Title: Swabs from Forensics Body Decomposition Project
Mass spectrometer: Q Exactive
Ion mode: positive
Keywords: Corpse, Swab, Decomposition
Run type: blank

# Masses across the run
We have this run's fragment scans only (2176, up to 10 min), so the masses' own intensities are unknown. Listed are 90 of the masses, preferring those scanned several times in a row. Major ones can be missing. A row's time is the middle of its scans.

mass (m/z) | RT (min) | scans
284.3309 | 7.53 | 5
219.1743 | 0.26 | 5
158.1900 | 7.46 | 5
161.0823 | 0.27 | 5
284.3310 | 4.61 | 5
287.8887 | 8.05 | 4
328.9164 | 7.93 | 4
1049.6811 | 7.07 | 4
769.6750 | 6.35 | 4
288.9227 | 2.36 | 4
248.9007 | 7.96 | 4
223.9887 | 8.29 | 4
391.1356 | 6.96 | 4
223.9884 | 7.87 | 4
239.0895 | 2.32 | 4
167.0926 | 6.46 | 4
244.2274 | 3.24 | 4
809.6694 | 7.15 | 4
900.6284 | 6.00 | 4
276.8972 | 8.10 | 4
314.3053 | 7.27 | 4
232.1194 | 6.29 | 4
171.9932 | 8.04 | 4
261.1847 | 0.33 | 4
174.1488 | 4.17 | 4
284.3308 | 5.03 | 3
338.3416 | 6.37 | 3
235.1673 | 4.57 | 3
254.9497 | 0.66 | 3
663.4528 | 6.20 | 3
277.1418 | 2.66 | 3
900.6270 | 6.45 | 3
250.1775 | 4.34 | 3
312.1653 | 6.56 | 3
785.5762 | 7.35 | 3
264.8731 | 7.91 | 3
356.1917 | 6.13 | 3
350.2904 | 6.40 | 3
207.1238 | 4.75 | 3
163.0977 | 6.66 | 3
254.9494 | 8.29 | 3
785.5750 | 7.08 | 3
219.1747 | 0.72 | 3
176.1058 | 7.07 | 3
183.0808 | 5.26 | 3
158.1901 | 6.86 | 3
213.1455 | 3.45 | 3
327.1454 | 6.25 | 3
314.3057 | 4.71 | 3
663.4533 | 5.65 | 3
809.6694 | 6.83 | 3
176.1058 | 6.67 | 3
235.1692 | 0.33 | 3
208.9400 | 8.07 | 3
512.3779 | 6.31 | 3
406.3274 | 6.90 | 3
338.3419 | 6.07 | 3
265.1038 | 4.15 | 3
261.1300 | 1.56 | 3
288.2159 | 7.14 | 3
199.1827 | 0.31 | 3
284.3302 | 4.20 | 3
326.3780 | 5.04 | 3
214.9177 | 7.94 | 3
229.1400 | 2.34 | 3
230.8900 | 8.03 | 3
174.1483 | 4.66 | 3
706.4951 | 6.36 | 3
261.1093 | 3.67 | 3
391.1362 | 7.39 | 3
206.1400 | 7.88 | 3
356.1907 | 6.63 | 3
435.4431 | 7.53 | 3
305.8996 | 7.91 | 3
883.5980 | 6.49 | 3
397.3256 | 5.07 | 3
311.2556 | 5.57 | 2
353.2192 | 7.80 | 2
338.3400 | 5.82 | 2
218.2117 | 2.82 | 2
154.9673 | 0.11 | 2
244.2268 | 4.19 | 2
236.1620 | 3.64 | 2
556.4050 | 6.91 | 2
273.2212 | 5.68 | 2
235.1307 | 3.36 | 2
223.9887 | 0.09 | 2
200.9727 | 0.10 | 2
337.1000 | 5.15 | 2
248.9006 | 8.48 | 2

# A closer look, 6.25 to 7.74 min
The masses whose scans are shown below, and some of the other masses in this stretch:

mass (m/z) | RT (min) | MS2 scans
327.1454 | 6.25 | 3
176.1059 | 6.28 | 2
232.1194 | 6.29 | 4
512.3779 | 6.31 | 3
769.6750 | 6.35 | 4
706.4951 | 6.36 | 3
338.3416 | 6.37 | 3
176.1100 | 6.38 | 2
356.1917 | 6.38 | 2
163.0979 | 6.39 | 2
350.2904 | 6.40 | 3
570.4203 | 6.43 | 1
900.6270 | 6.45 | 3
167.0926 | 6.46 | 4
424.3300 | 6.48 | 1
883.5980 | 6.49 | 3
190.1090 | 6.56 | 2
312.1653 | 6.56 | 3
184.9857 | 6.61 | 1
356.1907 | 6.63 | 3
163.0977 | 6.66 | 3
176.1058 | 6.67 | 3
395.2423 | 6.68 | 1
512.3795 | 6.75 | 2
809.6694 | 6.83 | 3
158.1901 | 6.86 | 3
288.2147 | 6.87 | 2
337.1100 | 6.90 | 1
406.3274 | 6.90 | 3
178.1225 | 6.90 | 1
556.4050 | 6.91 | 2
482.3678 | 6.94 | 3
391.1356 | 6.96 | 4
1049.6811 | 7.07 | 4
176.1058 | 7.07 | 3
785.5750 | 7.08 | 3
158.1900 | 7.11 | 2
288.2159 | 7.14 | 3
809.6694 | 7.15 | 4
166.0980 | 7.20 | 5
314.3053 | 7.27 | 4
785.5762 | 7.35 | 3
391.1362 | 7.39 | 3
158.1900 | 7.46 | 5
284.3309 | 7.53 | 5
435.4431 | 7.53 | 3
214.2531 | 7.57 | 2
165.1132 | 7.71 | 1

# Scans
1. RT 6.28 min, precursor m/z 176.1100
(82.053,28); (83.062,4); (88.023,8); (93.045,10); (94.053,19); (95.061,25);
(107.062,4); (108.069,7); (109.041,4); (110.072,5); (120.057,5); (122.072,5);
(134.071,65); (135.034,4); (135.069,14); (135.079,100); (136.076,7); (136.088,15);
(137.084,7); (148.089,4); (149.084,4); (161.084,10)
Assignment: No annotation.

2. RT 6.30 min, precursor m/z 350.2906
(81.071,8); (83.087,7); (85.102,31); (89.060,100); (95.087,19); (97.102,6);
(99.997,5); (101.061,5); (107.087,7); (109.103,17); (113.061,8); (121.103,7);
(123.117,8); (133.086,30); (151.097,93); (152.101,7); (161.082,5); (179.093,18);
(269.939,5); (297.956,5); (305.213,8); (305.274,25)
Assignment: Ranked ion formulas (unconfirmed): C18H40NO5+ 0.61. The first would be C18H36O5 as [M+NH4]+. Under C18H40NO5+: fragments: 151.097 C6H15O4+, 123.117 C9H15+, 113.061 C6H9O2+, 107.087 C8H11+, 101.061 C5H9O2+, 97.102 C7H13+, 85.102 C6H13+, 83.087 C6H11+.

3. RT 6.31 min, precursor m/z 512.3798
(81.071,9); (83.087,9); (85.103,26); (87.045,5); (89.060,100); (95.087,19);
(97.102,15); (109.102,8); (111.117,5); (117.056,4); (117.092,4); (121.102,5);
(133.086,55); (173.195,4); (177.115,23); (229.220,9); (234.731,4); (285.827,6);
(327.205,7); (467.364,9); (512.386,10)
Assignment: Small ions: 97.102 C7H13+, 89.060 C4H9O2+, 87.045 C4H7O2+. Ranked ion formulas (unconfirmed): C25H54NO9+ 0.30.

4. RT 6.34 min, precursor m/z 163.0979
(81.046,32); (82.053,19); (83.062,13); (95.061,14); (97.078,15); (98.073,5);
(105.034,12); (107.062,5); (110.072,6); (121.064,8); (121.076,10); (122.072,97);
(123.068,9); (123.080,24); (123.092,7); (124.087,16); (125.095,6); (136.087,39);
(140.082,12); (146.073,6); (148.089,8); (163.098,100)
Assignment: Ion formula C8H11N4+; adduct and structure open. Confidence 1.00.
Fragment ions: 95.061: C5H7N2+ loss of C3H4N2 | 110.072: C5H8N3+ loss of C3H3N | 121.076: C7H9N2+ loss of CH2N2 | 122.072: C6H8N3+ loss of C2H3N | 123.080: C6H9N3+• | 123.092: C7H11N2+ loss of CN2 | 124.087: C6H10N3+ loss of C2HN | 136.087: C7H10N3+ loss of HCN | 163.098: C8H11N4+ precursor

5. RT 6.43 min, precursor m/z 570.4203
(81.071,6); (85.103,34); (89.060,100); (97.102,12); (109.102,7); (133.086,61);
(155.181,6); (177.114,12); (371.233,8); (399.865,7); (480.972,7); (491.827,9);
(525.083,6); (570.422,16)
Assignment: Best ion formula, uncertain: C28H60NO10+. This spectrum alone may not be enough to confirm it. Confidence 0.66.
Fragment ions: 89.060: C4H9O2+ | 109.102: C8H13+ | 133.086: C6H13O3+ | 570.422: C28H60NO10+ precursor
Candidates for C28H56O10 [M+NH4]+, with the chance of each: 43% CCCCCCCCCCCC(=O)OCCOCCOCCOCCOCCOCCOCCOCCO | 57% not listed

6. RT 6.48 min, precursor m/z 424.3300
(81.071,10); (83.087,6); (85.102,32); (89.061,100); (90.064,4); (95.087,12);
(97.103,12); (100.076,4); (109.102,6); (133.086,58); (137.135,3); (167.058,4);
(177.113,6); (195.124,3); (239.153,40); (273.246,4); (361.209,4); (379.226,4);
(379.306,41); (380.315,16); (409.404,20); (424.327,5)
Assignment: Small ions: 109.102 C8H13+, 85.102 C6H13+.

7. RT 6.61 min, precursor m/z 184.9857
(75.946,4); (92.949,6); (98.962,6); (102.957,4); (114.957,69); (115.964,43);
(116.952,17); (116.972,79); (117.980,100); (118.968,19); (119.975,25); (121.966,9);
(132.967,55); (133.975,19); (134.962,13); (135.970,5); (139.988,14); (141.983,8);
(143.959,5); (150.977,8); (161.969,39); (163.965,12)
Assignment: Likely inorganic or metal-containing ion. Confidence 0.80.

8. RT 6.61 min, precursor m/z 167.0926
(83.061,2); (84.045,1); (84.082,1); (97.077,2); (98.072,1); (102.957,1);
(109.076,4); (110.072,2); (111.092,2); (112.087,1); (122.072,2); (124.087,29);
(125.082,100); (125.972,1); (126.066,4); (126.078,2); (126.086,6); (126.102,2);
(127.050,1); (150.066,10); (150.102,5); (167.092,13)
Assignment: Ion formula C7H11N4O+; adduct and structure open. Confidence 0.98. Class: Organonitrogen compounds.
Fragment ions: 124.087: C6H10N3+ loss of HNCO | 125.082: C5H9N4+ loss of C2H2O | 150.066: C7H8N3O+ loss of NH3 | 167.092: C7H11N4O+ precursor

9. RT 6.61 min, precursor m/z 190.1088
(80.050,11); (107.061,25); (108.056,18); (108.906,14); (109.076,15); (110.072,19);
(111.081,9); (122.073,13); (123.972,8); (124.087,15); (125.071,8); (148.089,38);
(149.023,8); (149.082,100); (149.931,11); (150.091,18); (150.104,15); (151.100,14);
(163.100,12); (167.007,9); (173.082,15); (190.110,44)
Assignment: Best ion formula, uncertain: C9H12N5+. This spectrum alone may not be enough to confirm it. Confidence 0.82.
Fragment ions: 80.050: C5H6N+ loss of C4H6N4 | 107.061: C6H7N2+ loss of C3H5N3 | 108.056: C5H6N3+ loss of C4H6N2 | 109.076: C6H9N2+ loss of C3H3N3 | 110.072: C5H8N3+ loss of C4H4N2 | 124.087: C6H10N3+ loss of C3H2N2 | 149.082: C7H9N4+ loss of C2H3N | 150.091: C7H10N4+• | 173.082: C9H9N4+ loss of NH3 | 190.110: C9H12N5+ precursor

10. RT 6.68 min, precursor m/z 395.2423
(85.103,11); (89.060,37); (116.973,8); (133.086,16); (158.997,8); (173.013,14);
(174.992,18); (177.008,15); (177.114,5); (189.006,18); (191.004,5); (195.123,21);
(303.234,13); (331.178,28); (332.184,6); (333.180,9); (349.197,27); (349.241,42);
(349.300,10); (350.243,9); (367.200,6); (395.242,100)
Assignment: Small ions: 133.086 C6H13O3+, 89.060 C4H9O2+.

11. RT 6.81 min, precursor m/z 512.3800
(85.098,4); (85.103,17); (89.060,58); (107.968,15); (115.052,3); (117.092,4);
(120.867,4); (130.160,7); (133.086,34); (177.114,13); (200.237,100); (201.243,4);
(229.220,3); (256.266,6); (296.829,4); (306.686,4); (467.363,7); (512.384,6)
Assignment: Small ions: 89.060 C4H9O2+. Ranked ion formulas (unconfirmed): C25H54NO9+ 0.23.

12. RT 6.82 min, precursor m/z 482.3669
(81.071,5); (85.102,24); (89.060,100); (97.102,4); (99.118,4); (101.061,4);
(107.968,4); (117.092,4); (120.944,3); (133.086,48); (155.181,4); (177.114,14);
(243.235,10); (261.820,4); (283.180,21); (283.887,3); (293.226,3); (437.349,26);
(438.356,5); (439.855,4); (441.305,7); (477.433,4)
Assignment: C24H52NO8+; most likely C24H48O8 as [M+NH4]+. No structure assigned. Confidence 0.84. Class: Carboxylic acids and derivatives.
Fragment ions: 81.071: C6H9+ | 85.102: C6H13+ | 89.060: C4H9O2+ | 97.102: C7H13+ | 133.086: C6H13O3+ | 177.114: C11H15NO+• | 437.349: C23H49O7+ loss of CH3NO

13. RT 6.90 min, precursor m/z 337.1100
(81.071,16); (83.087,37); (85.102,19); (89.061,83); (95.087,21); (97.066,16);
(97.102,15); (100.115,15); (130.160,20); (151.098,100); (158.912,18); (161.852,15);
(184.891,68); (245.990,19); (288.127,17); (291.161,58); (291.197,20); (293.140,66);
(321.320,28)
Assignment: Small ions: 130.160 C8H20N+, 95.087 C7H11+, 85.102 C6H13+.

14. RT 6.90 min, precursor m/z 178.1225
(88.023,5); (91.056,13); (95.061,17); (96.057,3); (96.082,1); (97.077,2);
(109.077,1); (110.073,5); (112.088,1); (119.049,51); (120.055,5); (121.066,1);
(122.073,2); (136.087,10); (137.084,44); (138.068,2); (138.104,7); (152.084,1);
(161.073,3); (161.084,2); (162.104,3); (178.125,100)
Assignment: Losses from the precursor: C3H9N to 119.049. Small ions: 136.087 C7H10N3+.

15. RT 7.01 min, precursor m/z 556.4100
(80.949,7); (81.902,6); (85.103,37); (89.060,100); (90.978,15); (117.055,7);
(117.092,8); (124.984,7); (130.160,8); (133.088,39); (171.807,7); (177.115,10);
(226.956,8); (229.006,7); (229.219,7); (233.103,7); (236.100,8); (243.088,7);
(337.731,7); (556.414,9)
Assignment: Small ions: 117.055 C5H9O3+, 89.060 C4H9O2+.

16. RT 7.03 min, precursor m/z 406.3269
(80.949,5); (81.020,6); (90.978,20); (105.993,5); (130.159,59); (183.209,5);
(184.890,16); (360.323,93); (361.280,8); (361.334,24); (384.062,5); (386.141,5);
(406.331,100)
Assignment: Losses from the precursor: CH2O2 to 360.323. Small ions: 130.159 C8H20N+. Ranked ion formulas (unconfirmed): C20H44N3O5+ 0.38.

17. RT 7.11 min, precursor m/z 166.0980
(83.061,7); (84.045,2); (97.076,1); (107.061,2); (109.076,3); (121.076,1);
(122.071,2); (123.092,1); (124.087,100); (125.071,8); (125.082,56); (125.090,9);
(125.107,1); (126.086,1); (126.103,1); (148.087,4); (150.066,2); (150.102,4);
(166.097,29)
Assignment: C8H12N3O+; most likely C8H11N3O as [M+H]+. No structure assigned. Confidence 0.90.
Fragment ions: 83.061: C4H7N2+ loss of C4H5NO | 124.087: C6H10N3+ loss of C2H2O | 125.071: C6H9N2O+ loss of C2H3N | 148.087: C8H10N3+ loss of H2O | 166.097: C8H12N3O+ precursor
Candidates for C8H11N3O [M+H]+, with the chance of each: 9% N-(2,5-dimethylpyrimidin-4-yl)acetamide, CC(=O)Nc1nc(C)ncc1C (in silico) | 4% CC(=O)Nc1cnc(C)nc1C (in silico) | 4% CC(=O)Nc1nc(C)cnc1C (in silico) | 83% not listed

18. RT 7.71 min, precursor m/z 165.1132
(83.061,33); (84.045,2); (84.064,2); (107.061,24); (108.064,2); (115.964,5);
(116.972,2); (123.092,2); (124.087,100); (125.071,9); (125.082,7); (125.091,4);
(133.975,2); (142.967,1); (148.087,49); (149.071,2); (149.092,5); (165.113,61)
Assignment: Ion formula C8H13N4+; adduct and structure open. Confidence 1.00.
Fragment ions: 83.061: C4H7N2+ loss of C4H6N2 | 107.061: C6H7N2+ loss of C2H6N2 | 124.087: C6H10N3+ loss of C2H3N | 125.082: C5H9N4+ loss of C3H4 | 148.087: C8H10N3+ loss of NH3 | 165.113: C8H13N4+ precursor

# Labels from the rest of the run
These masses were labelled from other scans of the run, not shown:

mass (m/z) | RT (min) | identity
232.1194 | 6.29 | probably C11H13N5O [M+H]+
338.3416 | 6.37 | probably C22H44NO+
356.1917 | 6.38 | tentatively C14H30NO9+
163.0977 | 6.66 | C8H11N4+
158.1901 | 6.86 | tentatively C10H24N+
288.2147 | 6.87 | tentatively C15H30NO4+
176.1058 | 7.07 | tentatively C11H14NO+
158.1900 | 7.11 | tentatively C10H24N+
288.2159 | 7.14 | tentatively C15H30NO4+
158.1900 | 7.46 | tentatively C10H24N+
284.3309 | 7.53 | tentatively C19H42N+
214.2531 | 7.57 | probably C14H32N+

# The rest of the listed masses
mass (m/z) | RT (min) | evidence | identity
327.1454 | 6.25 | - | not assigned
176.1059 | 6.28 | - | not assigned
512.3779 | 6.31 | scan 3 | not assigned
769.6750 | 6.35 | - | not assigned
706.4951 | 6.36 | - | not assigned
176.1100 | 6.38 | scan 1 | not assigned
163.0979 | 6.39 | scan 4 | C8H11N4+
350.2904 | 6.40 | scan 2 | not assigned
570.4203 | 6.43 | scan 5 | tentatively C28H60NO10+
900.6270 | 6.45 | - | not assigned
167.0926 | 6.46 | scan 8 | C7H11N4O+
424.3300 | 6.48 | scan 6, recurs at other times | not assigned (perhaps background, or a peak's tail)
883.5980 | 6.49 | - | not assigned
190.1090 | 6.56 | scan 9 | tentatively C9H12N5+
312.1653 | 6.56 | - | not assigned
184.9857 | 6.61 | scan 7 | probably an inorganic or metal-containing ion
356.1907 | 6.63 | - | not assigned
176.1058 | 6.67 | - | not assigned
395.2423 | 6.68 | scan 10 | not assigned
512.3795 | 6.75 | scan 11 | not assigned
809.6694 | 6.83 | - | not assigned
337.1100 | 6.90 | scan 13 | not assigned
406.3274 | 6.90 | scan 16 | not assigned
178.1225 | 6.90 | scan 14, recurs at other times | not assigned (perhaps background, or a peak's tail)
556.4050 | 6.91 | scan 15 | not assigned
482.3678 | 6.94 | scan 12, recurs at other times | probably C24H48O8 [M+NH4]+ (perhaps background, or a peak's tail)
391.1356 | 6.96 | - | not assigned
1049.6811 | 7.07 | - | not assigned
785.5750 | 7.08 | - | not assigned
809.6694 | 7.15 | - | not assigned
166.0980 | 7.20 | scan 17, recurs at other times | probably C8H11N3O [M+H]+ (perhaps background, or a peak's tail)
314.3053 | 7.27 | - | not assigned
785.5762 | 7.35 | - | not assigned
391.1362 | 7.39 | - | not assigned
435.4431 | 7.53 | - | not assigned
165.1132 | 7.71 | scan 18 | C8H13N4+